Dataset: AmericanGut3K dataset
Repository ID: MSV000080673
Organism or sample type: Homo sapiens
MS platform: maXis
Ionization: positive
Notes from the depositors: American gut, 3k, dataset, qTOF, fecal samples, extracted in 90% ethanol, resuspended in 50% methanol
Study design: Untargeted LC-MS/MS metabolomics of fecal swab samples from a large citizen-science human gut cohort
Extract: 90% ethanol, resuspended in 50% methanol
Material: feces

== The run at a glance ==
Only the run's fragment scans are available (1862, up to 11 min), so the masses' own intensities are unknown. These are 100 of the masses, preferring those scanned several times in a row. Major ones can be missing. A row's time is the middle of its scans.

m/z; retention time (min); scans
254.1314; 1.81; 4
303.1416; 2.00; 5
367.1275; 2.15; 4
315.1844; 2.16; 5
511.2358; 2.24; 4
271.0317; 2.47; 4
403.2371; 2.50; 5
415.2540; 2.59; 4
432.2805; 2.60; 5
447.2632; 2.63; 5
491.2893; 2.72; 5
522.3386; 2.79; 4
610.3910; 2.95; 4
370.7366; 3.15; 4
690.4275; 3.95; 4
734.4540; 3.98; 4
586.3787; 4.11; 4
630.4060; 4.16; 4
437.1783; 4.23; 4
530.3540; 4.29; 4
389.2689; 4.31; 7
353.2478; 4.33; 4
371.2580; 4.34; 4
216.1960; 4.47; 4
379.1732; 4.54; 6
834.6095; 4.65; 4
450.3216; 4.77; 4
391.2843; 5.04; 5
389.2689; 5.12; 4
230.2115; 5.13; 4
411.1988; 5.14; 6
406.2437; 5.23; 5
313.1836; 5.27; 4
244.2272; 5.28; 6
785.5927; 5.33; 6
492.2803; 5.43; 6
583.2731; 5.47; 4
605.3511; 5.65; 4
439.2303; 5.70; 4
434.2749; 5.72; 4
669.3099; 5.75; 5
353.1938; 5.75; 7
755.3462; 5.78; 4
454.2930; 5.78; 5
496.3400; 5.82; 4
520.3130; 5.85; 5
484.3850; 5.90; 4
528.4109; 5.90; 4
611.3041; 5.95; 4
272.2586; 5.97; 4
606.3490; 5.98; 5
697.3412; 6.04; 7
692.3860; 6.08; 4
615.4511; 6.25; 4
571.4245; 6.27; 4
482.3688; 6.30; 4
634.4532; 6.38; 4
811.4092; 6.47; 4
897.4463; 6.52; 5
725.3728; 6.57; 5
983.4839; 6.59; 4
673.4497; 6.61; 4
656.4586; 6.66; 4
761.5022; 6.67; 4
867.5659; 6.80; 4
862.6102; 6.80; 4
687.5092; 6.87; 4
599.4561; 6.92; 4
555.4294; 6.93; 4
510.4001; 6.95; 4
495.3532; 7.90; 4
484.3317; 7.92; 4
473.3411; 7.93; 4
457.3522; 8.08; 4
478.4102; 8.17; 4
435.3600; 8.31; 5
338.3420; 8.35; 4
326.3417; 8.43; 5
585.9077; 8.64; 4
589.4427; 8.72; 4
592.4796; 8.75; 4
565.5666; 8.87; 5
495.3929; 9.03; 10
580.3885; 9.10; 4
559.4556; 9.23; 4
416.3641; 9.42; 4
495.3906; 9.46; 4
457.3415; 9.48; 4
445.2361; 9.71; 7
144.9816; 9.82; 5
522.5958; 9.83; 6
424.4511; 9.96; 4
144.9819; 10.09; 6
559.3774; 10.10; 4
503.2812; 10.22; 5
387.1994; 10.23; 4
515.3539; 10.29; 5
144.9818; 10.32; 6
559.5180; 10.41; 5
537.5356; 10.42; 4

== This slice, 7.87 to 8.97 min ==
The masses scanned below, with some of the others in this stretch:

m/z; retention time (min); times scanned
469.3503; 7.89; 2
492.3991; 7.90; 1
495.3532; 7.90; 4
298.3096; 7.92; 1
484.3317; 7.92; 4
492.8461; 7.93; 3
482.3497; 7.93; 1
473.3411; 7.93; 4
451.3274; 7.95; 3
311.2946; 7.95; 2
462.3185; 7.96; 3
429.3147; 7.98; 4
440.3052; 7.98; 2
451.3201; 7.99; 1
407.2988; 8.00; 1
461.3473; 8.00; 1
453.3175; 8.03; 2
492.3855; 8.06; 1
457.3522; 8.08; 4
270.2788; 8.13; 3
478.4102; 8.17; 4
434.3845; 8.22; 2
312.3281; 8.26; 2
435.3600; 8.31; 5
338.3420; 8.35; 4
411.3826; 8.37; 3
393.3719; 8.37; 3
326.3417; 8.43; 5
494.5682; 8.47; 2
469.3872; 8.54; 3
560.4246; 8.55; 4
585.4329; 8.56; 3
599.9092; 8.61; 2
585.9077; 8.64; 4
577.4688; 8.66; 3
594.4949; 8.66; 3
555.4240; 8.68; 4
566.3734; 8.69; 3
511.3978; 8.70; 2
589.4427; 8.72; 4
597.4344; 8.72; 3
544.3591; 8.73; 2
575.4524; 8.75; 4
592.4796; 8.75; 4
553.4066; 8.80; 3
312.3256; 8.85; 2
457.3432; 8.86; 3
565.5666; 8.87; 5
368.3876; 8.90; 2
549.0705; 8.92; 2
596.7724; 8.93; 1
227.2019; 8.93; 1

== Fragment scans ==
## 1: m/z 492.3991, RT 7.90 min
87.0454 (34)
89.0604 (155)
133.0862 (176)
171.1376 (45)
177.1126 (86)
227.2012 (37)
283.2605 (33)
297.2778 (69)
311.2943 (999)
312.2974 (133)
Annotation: Best ion formula, uncertain: C27H55O7+. What was isolated is the M+1 isotope of that ion.

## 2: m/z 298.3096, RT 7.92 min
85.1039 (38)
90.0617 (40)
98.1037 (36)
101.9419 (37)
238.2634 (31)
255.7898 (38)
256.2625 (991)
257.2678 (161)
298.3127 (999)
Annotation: Tentative formulas, best first: C19H40NO+, score 0.39. Mass differences fit C3H6 to 256.2625.

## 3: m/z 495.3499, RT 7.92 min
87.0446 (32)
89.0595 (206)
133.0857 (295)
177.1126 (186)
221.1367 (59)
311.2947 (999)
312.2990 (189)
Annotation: Best ion formula, uncertain: C32H47O4+. This scan alone may not settle the call.
Peak assignments: 311.2947 C20H39O2+

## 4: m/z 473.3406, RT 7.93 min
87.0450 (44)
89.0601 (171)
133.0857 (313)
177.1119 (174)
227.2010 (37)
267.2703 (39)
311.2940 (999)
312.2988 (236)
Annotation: Best ion formula, uncertain: C28H45N2O4+. This scan alone may not settle the call.
Peak assignments: 311.2940 C20H39O2+

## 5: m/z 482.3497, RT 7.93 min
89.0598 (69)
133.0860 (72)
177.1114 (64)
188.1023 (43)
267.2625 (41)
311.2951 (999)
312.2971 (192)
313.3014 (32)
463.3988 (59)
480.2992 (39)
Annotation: Tentative formulas, best first: C27H48NO6+, score 0.09. By mass alone: 89.0598 C4H9O2+.

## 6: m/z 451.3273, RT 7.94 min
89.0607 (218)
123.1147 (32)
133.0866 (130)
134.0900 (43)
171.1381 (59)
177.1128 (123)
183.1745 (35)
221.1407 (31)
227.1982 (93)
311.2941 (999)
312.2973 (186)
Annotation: By mass alone: 171.1381 C10H19O2+.

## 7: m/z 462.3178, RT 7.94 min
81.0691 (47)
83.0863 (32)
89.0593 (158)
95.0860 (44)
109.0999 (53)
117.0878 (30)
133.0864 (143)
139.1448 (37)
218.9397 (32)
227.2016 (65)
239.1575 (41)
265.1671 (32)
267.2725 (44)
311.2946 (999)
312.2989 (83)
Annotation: Best ion formula, uncertain: C27H44NO5+. This scan alone may not settle the call.
Peak assignments: 311.2946 C20H39O2+; 109.0999 C8H13+; 95.0860 C7H11+; 81.0691 C6H9+
Ranked candidates for C27H40O5 [M+NH4]+: CC1CCC2(OC1)OC1CC3C4CCC5CC(O)CCC5(C)C4C(=O)C(=O)C3(C)C1C2C (10%); CC1COC2(OC3CC4C5CCC6CC(O)CCC6(C)C5CC(=O)C4(C)C3C2C)C(=O)C1 (7%); Nummularogenin, CC1CCC2(OC1)OC1CC3C4CCC5CC(O)C(=O)CC5(C)C4CC(=O)C3(C)C1C2C (6%); other (77%)

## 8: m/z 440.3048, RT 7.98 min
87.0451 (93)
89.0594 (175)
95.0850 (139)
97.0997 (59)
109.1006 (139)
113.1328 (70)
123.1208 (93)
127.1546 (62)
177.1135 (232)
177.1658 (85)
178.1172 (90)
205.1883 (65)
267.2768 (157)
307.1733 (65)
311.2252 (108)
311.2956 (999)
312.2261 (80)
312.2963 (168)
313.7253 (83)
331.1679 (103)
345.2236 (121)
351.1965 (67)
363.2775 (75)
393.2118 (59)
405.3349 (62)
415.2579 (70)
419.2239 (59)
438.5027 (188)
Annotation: By mass alone: 113.1328 C8H17+, 109.1006 C8H13+, 95.0850 C7H11+, 89.0594 C4H9O2+. Often a marker: 89.0594 (polyethylene glycol unit); isomers are possible.

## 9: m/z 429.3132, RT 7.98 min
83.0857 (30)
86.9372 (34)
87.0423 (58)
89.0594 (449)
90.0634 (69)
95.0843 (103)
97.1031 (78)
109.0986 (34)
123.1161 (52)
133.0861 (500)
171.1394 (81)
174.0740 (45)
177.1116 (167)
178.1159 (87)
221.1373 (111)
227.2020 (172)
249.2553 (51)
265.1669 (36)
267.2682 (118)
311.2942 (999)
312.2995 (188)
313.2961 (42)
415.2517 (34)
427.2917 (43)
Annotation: By mass alone: 123.1161 C9H15+, 89.0594 C4H9O2+. Often a marker: 89.0594 (polyethylene glycol unit); isomers are possible.

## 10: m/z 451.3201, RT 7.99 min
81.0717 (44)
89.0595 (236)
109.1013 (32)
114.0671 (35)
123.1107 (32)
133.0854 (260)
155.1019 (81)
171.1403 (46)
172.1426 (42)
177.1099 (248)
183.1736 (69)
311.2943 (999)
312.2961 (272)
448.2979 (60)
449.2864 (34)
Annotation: Best ion formula, uncertain: C28H44NaO3+. This ion alone may not settle the call.
Peak assignments: 311.2943 C20H39O2+; 183.1736 C12H23O+

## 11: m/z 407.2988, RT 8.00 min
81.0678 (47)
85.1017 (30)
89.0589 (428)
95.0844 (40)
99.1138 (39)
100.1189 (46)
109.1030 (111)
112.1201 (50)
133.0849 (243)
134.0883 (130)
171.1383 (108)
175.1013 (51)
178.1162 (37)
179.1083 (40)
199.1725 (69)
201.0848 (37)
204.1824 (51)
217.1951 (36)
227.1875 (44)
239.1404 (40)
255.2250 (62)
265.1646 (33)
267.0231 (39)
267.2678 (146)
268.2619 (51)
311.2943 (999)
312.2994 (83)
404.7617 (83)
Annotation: Best ion formula, uncertain: C21H43O7+. This scan alone may not settle the call.
Peak assignments: 311.2943 C20H39O2+; 267.2678 C18H35O+; 171.1383 C10H19O2+; 95.0844 C7H11+; 89.0589 C4H9O2+

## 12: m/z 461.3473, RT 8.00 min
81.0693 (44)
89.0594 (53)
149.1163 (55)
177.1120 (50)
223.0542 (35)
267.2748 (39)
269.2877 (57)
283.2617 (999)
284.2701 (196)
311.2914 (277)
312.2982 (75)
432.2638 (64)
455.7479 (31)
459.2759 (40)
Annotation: [M+H]+ of C25H48O7; a weak lead is CCCCCCCCCCCCCCCC(=O)OCCOCCOCCOCCC(=O)O or something close to it.
Peak assignments: 283.2617 C18H35O2+; 149.1163 C7H17O3+; 81.0693 C6H9+

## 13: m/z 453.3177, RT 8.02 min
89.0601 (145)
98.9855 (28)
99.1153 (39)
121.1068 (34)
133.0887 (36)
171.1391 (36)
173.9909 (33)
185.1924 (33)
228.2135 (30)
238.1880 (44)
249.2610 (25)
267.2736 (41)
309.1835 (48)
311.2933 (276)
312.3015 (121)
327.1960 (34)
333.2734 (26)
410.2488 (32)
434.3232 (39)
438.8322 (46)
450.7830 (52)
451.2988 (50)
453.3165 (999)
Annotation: [M+Na]+ of C24H46O6; a weak lead is Sorbitan stearate, CCCCCCCCCCCCCCCCCC(=O)OCC(O)C1OCC(O)C1O or something close to it.

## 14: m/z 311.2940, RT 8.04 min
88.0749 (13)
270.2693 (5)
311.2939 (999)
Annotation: Composition C20H39O2+; not identified further. This scan alone may not settle the call.

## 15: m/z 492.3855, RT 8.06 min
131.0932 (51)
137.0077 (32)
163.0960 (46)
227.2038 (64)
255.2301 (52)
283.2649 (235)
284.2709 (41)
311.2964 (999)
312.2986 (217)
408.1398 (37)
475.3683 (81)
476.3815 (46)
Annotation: Composition C26H54NO7+; not identified further.

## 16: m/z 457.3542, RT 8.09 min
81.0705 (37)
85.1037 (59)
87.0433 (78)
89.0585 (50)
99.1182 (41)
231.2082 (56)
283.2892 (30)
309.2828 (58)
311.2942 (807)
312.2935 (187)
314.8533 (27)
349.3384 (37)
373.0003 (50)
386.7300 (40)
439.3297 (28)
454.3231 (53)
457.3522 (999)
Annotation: Best ion formula, uncertain: C26H49O6+. This scan alone may not settle the call.
Peak assignments: 457.3522 precursor; 311.2942 C20H39O2+; 87.0433 C4H7O2+; 81.0705 C6H9+

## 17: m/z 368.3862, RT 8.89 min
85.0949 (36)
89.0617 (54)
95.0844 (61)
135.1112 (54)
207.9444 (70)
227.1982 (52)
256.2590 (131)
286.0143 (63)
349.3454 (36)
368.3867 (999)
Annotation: Best ion formula, uncertain: C24H50NO+. This scan alone may not settle the call.

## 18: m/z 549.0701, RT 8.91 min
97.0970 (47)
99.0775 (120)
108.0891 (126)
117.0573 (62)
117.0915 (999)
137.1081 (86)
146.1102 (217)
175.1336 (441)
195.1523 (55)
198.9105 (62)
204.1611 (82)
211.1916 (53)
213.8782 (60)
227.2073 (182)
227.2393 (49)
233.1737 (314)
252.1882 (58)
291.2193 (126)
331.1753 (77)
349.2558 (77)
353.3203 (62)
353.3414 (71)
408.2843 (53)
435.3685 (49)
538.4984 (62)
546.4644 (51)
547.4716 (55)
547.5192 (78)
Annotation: By mass alone: 137.1081 C8H13N2+, 117.0915 C6H13O2+.

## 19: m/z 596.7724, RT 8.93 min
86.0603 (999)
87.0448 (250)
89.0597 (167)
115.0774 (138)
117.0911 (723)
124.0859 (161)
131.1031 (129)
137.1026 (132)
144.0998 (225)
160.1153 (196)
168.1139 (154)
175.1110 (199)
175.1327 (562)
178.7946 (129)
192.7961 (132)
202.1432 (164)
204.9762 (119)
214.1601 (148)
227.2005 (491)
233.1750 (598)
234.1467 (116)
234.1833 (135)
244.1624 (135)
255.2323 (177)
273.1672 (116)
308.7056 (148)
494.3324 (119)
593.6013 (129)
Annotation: By mass alone: 124.0859 C6H10N3+, 117.0911 C6H13O2+, 89.0597 C4H9O2+, 87.0448 C4H7O2+, 86.0603 C4H8NO+. Often a marker: 89.0597 (polyethylene glycol unit); isomers are possible.

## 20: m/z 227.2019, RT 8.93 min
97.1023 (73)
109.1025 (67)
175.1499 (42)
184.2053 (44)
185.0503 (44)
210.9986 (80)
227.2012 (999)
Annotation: Best ion formula, uncertain: C14H27O2+. This scan alone may not settle the call.

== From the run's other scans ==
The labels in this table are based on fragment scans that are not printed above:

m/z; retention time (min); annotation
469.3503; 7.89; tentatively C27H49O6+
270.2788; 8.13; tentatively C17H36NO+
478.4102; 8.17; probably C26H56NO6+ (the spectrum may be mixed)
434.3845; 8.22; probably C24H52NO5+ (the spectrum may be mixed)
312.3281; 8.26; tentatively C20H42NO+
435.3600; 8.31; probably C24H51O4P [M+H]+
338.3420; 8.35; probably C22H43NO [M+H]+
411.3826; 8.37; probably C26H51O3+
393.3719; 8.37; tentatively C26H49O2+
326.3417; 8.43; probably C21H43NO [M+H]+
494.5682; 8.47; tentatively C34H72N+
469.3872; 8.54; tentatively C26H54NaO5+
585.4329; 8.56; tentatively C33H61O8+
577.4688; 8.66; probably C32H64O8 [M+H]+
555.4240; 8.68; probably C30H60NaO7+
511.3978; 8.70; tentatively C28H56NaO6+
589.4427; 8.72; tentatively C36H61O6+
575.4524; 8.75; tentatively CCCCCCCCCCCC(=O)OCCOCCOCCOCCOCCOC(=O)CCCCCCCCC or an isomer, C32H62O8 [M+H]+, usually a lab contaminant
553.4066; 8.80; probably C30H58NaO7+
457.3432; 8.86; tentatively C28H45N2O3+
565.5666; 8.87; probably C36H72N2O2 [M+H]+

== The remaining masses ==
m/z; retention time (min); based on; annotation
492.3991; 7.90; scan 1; perhaps an isotope peak of C27H55O7+
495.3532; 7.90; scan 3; tentatively C32H47O4+, in a PEG-type series, so probably a contaminant
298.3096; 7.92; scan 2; unknown
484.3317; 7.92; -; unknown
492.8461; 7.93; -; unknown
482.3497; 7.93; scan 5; unknown
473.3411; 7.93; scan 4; tentatively C28H45N2O4+
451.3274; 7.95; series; probably a PEG-type polymer or detergent, one of a series with steps of C2H4O
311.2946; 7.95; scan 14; probably C20H39O2+
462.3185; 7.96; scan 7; tentatively C27H44NO5+
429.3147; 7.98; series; probably a PEG-type polymer or detergent, one of a series with steps of C2H4O
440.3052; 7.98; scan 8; unknown
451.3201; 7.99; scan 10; tentatively C28H44NaO3+
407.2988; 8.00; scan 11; tentatively C21H43O7+, in a PEG-type series, so probably a contaminant
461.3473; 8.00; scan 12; tentatively CCCCCCCCCCCCCCCC(=O)OCCOCCOCCOCCC(=O)O or an isomer, C25H48O7 [M+H]+, usually a lab contaminant
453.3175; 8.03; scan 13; tentatively Sorbitan stearate or an isomer, C24H46O6 [M+Na]+, usually a lab contaminant
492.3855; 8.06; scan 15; probably C26H54NO7+
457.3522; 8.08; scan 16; tentatively C26H49O6+
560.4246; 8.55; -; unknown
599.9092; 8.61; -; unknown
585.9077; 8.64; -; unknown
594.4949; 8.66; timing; probably [M+NH4]+ of the molecule that gives 577.4688 (C32H64O8)
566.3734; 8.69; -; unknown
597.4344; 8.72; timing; probably [M+Na]+ of the molecule that gives 575.4524 (C32H62O8), usually a lab contaminant
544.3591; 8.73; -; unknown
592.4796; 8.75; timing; probably [M+NH4]+ of the molecule that gives 575.4524 (C32H62O8), usually a lab contaminant
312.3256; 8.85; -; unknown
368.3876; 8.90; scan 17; tentatively C24H50NO+
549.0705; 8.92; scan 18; unknown
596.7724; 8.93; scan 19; unknown
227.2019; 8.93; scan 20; tentatively C14H27O2+

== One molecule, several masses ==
- At 8.66 min, 2 masses probably come from one molecule, C32H64O8: 577.4688 [M+H]+ and 594.4949 [M+NH4]+.
- At 8.75 min, 3 masses probably come from one molecule, tentatively CCCCCCCCCCCC(=O)OCCOCCOCCOCCOCCOC(=O)CCCCCCCCC or an isomer (C32H62O8), usually a lab contaminant: 575.4524 [M+H]+, 597.4344 [M+Na]+ and 592.4796 [M+NH4]+.